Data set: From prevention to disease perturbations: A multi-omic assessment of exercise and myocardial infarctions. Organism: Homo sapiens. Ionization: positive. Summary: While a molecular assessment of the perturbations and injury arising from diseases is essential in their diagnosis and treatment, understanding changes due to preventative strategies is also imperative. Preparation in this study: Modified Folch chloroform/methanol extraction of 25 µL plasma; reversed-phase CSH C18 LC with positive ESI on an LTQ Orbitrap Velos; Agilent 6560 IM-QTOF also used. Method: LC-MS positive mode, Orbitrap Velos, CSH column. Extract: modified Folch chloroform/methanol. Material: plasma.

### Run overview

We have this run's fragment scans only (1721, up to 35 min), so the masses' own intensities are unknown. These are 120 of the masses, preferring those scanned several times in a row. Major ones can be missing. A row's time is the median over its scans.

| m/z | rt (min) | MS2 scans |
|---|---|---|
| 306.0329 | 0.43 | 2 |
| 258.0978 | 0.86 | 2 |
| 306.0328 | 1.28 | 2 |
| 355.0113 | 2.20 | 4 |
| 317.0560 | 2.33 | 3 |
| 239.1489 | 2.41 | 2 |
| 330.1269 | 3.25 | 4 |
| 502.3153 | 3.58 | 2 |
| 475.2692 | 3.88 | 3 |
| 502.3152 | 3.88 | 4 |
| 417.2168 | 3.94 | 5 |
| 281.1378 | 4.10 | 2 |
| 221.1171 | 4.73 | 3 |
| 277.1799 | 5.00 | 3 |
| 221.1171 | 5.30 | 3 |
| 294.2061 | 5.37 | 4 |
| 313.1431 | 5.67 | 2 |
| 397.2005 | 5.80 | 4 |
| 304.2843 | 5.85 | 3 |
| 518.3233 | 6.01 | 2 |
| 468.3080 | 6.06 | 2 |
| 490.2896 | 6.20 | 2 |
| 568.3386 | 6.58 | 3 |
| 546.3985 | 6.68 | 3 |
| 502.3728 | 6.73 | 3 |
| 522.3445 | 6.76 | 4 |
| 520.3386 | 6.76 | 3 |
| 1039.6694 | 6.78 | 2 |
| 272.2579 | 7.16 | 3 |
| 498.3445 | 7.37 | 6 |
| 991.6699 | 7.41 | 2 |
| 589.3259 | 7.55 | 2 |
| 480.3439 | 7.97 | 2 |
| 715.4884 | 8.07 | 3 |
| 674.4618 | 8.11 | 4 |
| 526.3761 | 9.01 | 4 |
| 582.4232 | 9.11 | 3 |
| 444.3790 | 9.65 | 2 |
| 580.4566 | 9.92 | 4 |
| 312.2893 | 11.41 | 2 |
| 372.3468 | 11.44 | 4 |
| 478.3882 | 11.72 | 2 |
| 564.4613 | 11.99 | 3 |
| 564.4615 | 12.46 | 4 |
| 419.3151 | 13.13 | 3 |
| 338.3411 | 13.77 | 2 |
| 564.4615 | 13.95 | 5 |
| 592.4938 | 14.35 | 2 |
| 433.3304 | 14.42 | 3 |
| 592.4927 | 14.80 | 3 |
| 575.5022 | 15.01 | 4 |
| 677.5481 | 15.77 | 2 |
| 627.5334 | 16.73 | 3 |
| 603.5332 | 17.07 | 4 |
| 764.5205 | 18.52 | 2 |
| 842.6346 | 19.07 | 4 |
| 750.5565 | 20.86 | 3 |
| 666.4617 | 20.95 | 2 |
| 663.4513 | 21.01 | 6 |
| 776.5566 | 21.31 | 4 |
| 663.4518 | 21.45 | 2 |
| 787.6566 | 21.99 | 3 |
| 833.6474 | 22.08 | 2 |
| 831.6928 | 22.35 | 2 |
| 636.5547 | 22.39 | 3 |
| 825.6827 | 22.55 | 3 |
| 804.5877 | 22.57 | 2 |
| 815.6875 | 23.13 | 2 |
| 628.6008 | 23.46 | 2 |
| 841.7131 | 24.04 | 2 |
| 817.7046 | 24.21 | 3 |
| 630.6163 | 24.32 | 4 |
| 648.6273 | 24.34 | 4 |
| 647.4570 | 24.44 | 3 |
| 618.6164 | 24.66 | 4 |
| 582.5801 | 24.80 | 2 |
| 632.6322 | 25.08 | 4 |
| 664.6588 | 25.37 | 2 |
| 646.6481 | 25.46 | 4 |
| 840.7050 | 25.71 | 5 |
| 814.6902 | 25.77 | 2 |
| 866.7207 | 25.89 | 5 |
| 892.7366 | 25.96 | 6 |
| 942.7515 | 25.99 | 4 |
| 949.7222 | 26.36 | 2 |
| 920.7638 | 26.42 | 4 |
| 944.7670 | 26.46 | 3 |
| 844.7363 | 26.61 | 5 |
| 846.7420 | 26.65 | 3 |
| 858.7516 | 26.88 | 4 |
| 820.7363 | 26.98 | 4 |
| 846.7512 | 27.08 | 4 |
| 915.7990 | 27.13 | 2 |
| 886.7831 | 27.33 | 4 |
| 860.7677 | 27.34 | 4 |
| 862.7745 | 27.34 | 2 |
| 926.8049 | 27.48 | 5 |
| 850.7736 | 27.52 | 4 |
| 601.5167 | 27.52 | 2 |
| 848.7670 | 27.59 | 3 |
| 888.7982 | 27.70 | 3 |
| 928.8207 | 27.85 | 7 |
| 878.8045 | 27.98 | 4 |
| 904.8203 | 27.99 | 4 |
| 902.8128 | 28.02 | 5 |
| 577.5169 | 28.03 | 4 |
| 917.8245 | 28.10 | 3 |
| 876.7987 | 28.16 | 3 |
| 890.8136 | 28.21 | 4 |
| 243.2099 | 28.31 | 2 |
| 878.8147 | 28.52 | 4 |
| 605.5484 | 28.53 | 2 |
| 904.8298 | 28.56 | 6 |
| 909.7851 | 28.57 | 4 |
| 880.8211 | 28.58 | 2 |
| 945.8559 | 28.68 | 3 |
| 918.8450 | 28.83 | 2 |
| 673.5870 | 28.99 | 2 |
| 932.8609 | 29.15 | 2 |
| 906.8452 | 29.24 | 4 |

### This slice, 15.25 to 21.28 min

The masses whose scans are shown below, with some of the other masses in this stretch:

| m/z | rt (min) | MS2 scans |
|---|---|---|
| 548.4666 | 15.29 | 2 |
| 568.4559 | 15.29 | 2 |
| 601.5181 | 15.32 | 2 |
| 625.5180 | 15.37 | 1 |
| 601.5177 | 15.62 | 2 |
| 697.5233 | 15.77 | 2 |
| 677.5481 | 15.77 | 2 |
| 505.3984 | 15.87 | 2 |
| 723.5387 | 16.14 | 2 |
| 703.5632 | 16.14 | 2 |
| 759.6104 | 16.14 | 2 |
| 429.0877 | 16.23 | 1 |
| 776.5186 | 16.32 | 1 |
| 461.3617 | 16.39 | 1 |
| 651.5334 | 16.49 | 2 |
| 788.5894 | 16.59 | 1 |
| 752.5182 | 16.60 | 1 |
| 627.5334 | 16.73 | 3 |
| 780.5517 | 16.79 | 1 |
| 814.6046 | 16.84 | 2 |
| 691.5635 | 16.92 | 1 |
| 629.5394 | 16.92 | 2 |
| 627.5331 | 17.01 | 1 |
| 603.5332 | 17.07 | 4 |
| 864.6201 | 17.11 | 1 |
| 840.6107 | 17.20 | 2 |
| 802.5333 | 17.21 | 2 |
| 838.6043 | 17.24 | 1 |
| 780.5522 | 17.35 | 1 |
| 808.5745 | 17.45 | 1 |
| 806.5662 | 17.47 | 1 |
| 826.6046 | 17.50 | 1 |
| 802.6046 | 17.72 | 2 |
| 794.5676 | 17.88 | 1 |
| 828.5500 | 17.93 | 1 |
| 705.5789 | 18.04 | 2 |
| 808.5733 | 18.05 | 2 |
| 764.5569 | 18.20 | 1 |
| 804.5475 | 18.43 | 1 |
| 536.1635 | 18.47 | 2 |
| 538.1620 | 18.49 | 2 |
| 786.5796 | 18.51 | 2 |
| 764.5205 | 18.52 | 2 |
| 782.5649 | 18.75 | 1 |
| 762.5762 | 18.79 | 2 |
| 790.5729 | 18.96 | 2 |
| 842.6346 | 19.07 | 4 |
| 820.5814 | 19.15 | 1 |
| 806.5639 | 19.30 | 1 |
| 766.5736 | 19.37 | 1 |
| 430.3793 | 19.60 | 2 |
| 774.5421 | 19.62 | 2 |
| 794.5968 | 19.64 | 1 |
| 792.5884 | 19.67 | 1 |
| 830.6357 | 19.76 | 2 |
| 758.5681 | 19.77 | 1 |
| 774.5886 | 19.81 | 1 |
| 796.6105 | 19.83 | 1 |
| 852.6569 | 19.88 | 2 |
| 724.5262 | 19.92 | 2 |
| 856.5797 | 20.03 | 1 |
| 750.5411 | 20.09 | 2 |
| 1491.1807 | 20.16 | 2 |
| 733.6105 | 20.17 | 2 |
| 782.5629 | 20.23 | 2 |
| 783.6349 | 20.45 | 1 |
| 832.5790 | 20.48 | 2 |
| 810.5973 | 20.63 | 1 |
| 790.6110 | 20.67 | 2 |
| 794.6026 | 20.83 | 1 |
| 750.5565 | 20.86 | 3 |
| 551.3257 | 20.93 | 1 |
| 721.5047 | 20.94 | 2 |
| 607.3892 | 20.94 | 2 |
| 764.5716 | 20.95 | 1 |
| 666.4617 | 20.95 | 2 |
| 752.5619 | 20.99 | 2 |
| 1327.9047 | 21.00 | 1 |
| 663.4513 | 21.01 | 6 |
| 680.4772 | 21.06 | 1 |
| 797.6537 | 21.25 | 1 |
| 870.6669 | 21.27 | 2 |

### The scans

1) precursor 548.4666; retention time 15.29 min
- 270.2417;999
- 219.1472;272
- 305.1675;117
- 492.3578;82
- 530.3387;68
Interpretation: Tentative formulas, best first: C34H62NO4+, score 0.49. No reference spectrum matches.

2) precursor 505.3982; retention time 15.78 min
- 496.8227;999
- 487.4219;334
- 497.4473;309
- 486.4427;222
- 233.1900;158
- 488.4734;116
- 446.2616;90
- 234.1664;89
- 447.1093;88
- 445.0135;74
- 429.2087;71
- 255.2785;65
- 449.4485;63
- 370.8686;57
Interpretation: Reads as siloxane background ion. A better scan would help confirm this.

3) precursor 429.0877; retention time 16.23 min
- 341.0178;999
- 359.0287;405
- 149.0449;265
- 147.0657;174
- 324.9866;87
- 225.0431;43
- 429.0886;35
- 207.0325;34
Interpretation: Reads as siloxane background ion.

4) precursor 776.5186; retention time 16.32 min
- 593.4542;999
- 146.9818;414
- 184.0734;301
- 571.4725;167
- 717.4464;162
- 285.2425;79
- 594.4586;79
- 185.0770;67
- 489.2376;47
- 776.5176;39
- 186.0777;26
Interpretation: A weak lead: PC 34:4, C42H76NO8P, [M+Na]+.
Peak formulas, by exact mass:
  146.9818 = C2H5NaO4P+
  285.2425 = C17H33O3+
  489.2376 = C25H39NaO6P+
  571.4725 = C37H63O4+
  717.4464 = C39H67NaO8P+ (C3H9N lost)
  776.5176 = C42H76NNaO8P+ precursor

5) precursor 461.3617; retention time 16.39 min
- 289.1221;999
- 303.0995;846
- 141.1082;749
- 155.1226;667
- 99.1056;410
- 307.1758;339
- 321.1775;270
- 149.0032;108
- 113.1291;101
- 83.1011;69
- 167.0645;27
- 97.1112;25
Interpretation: Composition C29H49O4+; not identified further. A better scan would help confirm this. Much of the strong signal is not assigned to this ion.

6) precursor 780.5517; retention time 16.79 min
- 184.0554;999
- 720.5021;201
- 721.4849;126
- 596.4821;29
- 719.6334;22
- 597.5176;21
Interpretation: Ion formula probably C44H79NO8P+. A better scan would help confirm this. Much of the strong signal is not assigned to this ion.

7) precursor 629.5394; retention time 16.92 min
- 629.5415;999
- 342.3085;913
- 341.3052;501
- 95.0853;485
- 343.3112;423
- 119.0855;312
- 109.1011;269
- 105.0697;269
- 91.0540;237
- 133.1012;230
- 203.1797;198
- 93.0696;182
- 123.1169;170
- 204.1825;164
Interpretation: Ion formula probably C41H71O4+. Class: Glycerolipids. What was isolated is the M+2 isotope of that ion.

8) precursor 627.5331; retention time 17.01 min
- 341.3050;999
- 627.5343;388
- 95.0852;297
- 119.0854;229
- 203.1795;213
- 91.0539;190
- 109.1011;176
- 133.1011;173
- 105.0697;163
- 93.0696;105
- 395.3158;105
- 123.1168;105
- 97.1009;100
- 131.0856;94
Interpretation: Ion formula probably C41H71O4+.
Peak formulas, by exact mass:
  91.0539 = C7H7+
  93.0696 = C7H9+
  95.0852 = C7H11+
  97.1009 = C7H13+
  105.0697 = C8H9+
  109.1011 = C8H13+
  119.0854 = C9H11+
  123.1168 = C9H15+
  131.0856 = C10H11+
  133.1011 = C10H13+
  203.1795 = C15H23+
  341.3050 = C21H41O3+
  395.3158 = C24H43O4+
  627.5343 = C41H71O4+ precursor

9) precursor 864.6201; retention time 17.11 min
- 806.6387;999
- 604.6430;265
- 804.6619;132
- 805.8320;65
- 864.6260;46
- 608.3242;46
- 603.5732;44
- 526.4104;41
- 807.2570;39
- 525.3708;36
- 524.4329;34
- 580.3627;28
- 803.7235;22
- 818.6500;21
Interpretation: Ion formula probably C46H90NO11S+. A better scan would help confirm this.

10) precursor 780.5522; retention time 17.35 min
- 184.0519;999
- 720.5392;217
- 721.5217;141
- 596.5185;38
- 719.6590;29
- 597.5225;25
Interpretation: Probably PC 36:5, C44H78NO8P, as [M+H]+.

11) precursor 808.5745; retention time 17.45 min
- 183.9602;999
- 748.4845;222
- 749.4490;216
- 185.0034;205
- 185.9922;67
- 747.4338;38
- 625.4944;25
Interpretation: Ion formula probably C46H81NO8P+. What was isolated is the M+2 isotope of that ion.

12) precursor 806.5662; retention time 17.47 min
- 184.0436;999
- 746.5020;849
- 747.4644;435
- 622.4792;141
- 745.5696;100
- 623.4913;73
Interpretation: A weak lead: PC 38:6, C46H80NO8P, [M+H]+. Much of the strong signal is not assigned to this ion.

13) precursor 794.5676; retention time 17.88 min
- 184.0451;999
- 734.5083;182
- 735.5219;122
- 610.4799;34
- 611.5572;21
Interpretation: Ion formula probably C45H81NO8P+. A better scan would help confirm this.

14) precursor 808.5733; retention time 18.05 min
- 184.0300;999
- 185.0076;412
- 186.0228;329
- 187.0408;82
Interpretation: Ion formula probably C46H81NO8P+. What was isolated is the M+2 isotope of that ion.

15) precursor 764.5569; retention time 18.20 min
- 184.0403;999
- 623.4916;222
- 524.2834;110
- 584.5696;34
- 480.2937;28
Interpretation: Ion formula probably C44H79NO7P+. A better scan would help confirm this.

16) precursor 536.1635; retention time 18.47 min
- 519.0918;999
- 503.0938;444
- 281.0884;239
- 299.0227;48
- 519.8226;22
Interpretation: Reads as siloxane background ion. A better scan would help confirm this.

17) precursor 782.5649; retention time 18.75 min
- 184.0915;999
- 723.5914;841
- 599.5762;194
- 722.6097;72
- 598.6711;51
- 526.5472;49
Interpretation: Ion formula probably C44H81NO8P+. A better scan would help confirm this. Much of the strong signal is not assigned to this ion.

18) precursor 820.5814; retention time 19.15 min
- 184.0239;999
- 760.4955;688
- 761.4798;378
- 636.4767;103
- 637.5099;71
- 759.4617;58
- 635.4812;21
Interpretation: Ion formula probably C47H83NO8P+. A better scan would help confirm this.
Peak formulas, by exact mass:
  184.0239 = C7H6NO5+
  636.4767 = C37H67NO5P+

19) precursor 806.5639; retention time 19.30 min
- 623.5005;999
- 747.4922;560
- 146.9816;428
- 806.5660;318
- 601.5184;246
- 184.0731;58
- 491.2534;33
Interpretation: Probably PC 36:3, C44H82NO8P, as [M+Na]+.
Peak formulas, by exact mass:
  146.9816 = C2H5NaO4P+
  747.4922 = C41H73NaO8P+ (C3H9N lost)
  806.5660 = C44H82NNaO8P+ precursor

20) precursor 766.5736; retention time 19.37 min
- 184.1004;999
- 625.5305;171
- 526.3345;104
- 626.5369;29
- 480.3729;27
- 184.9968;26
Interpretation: Ion formula probably C44H81NO7P+. Class: Glycerophospholipids. A better scan would help confirm this.
Peak formulas, by exact mass:
  625.5305 = C38H74O4P+

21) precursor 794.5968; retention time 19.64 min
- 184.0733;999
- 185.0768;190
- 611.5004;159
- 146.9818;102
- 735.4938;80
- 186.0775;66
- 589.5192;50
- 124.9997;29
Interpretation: A weak lead: PC O-38:6, C46H82NO7P, [M+H]+. What was isolated is the M+2 isotope of that ion.

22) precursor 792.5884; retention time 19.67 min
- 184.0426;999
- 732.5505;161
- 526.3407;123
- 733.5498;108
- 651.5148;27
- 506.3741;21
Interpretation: Ion formula probably C46H83NO7P+.
Peak formulas, by exact mass:
  526.3407 = C29H51O6P+•
  733.5498 = C44H78O6P+ (C2H5NO lost)

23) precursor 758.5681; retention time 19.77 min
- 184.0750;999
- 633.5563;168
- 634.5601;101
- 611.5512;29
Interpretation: Likely formula C42H80NO8P ([M+H]+, ion C42H81NO8P+). Class: Glycerophospholipids.
Peak formulas, by exact mass:
  184.0750 = C12H10NO+
  633.5563 = C37H78O5P+

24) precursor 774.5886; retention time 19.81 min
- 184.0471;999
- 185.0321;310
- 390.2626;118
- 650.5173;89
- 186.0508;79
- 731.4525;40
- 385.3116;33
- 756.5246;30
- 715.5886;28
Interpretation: Ion formula probably C46H80NO8+. A better scan would help confirm this. Much of the strong signal is not assigned to this ion.

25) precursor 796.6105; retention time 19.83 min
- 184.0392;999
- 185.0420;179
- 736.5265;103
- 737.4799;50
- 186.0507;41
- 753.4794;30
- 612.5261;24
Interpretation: Probably PC O-38:5, C46H84NO7P, as [M+H]+. What was isolated is the M+2 isotope of that ion.

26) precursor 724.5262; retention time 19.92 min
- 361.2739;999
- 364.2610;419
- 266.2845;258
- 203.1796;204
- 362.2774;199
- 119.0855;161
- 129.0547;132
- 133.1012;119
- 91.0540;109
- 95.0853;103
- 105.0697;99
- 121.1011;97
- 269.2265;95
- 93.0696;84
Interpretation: Composition C41H75NO7P+; not identified further.
Peak formulas, by exact mass:
  91.0540 = C7H7+
  93.0696 = C7H9+
  95.0853 = C7H11+
  105.0697 = C8H9+
  119.0855 = C9H11+
  121.1011 = C9H13+
  129.0547 = C6H9O3+
  133.1012 = C10H13+
  203.1796 = C15H23+
  266.2845 = C18H36N+
  269.2265 = C20H29+
  361.2739 = C23H37O3+
  364.2610 = C18H39NO4P+

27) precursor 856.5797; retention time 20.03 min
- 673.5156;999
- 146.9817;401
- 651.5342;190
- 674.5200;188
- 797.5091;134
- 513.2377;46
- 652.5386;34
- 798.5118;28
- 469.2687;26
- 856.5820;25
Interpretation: A weak lead: PC 40:6, C48H84NO8P, [M+Na]+.
Peak formulas, by exact mass:
  146.9817 = C2H5NaO4P+
  513.2377 = C27H39NaO6P+
  797.5091 = C45H75NaO8P+ (C3H9N lost)
  856.5820 = C48H84NNaO8P+ precursor

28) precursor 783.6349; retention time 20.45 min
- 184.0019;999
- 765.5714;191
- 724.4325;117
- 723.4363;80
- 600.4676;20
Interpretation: Composition C45H88N2O6P+; not identified further. A better scan would help confirm this.

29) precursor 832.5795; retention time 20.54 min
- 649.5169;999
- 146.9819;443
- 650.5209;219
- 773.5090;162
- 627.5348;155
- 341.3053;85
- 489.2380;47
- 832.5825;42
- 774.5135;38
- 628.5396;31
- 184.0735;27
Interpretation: A weak lead: PC 38:4, C46H84NO8P, [M+Na]+.
Peak formulas, by exact mass:
  146.9819 = C2H5NaO4P+
  341.3053 = C21H41O3+
  489.2380 = C25H39NaO6P+
  773.5090 = C43H75NaO8P+ (C3H9N lost)
  832.5825 = C46H84NNaO8P+ precursor

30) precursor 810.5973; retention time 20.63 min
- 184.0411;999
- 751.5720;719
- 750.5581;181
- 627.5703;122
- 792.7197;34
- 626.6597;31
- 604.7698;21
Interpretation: Ion formula probably C46H85NO8P+. A better scan would help confirm this.

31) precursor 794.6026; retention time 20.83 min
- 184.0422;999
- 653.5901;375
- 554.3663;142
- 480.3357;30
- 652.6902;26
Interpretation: Ion formula probably C46H85NO7P+. A better scan would help confirm this.

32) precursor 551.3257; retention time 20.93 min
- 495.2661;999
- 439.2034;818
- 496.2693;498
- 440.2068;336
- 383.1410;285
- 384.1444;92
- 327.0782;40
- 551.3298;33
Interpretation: Ion formula probably C34H48O4P+. A better scan would help confirm this.
Candidates for C34H47O4P [M+H]+, with the chance of each:
  bis(2,4-ditert-butylphenyl) phenyl phosphate, CC(C)(C)c1ccc(OP(=O)(Oc2ccccc2)Oc2ccc(C(C)(C)C)cc2C(C)(C)C)c(C(C)(C)C)c1, p=17%
  other, p=83%
Peak formulas, by exact mass:
  327.0782 = C18H16O4P+
  383.1410 = C22H24O4P+
  439.2034 = C26H32O4P+
  495.2661 = C30H40O4P+ (C4H8 lost)
  551.3298 = C34H48O4P+ precursor

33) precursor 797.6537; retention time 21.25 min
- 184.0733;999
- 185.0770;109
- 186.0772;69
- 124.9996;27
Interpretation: Composition C46H90N2O6P+; not identified further. Class: Sphingolipids.
Peak formulas, by exact mass:
  184.0733 = C5H15NO4P+

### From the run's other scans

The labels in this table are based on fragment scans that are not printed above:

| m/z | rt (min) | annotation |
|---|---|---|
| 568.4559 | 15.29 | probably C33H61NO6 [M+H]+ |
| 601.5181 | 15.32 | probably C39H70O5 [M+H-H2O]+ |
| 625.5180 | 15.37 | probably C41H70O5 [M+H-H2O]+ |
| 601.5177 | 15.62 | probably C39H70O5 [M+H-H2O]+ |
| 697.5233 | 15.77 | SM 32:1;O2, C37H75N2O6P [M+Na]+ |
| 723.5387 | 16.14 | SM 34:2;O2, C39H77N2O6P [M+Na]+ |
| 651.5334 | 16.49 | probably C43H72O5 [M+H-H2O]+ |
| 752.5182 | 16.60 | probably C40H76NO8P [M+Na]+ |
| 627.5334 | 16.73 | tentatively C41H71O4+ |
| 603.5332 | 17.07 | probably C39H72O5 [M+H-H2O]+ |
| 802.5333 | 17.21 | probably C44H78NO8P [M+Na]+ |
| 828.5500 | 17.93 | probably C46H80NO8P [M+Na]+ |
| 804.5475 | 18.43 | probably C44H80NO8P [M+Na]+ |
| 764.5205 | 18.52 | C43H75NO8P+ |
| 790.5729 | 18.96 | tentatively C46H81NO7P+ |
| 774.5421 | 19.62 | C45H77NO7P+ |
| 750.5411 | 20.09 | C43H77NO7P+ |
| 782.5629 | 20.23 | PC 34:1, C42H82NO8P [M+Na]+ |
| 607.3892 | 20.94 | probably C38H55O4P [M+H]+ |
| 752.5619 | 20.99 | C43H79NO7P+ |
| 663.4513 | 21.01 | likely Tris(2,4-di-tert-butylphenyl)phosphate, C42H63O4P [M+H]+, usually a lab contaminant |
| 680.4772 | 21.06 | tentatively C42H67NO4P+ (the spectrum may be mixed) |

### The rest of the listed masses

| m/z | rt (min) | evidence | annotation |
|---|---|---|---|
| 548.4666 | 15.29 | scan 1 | unassigned |
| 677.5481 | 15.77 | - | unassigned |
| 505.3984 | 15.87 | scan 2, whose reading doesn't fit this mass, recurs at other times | unassigned (perhaps background, or a peak's tail) |
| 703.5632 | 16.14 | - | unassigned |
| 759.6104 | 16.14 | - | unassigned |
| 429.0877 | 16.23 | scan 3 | probably a siloxane background ion |
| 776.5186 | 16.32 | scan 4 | tentatively PC 34:4, C42H76NO8P [M+Na]+ |
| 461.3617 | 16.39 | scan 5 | probably C29H49O4+ (the spectrum may be mixed) |
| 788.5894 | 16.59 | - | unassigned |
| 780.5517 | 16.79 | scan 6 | tentatively C44H79NO8P+ (the spectrum may be mixed) |
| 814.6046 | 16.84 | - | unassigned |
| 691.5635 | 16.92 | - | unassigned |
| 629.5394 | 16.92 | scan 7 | perhaps an isotope peak of C41H71O4+ |
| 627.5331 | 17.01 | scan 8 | tentatively C41H71O4+ |
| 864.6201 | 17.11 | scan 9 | tentatively C46H90NO11S+ |
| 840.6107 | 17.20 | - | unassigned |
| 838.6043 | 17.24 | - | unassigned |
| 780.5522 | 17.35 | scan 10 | likely PC 36:5, C44H78NO8P [M+H]+ |
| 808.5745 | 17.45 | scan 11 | perhaps an isotope peak of C46H81NO8P+ |
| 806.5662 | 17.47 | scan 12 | tentatively PC 38:6, C46H80NO8P [M+H]+ (the spectrum may be mixed) |
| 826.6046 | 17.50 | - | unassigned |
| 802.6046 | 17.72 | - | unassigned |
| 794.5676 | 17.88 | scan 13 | tentatively C45H81NO8P+ |
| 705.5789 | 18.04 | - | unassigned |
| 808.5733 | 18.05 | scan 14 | perhaps an isotope peak of C46H81NO8P+ |
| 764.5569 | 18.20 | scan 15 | tentatively C44H79NO7P+ |
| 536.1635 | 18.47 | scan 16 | probably a siloxane background ion |
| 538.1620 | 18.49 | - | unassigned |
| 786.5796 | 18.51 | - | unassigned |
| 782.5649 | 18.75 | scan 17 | tentatively C44H81NO8P+ (the spectrum may be mixed) |
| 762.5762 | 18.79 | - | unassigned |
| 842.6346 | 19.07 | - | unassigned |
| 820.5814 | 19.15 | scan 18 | tentatively C47H83NO8P+ |
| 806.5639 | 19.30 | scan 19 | likely PC 36:3, C44H82NO8P [M+Na]+ |
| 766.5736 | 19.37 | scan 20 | tentatively C44H81NO7P+ |
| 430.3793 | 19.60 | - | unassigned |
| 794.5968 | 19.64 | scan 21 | perhaps an isotope peak of C46H83NO7P+ |
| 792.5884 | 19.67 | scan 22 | tentatively C46H83NO7P+ |
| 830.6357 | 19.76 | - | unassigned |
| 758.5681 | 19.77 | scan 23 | probably C42H80NO8P [M+H]+ |
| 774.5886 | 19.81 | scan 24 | tentatively C46H80NO8+ (the spectrum may be mixed) |
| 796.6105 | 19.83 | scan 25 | perhaps an isotope peak of C46H85NO7P+ |
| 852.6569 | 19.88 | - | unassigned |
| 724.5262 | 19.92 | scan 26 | C41H75NO7P+ |
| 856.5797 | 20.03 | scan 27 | tentatively PC 40:6, C48H84NO8P [M+Na]+ |
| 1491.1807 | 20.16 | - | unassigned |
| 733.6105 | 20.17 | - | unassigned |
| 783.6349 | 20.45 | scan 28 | probably C45H88N2O6P+ |
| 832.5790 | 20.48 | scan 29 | tentatively PC 38:4, C46H84NO8P [M+Na]+ |
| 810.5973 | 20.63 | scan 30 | tentatively C46H85NO8P+ |
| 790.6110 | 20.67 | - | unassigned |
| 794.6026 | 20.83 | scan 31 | tentatively C46H85NO7P+ |
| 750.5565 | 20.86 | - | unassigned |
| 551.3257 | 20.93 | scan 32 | tentatively C34H48O4P+ |
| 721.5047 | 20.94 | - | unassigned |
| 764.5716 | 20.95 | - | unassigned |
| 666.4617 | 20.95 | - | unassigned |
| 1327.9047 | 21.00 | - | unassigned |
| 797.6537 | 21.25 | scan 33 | C46H90N2O6P+ |
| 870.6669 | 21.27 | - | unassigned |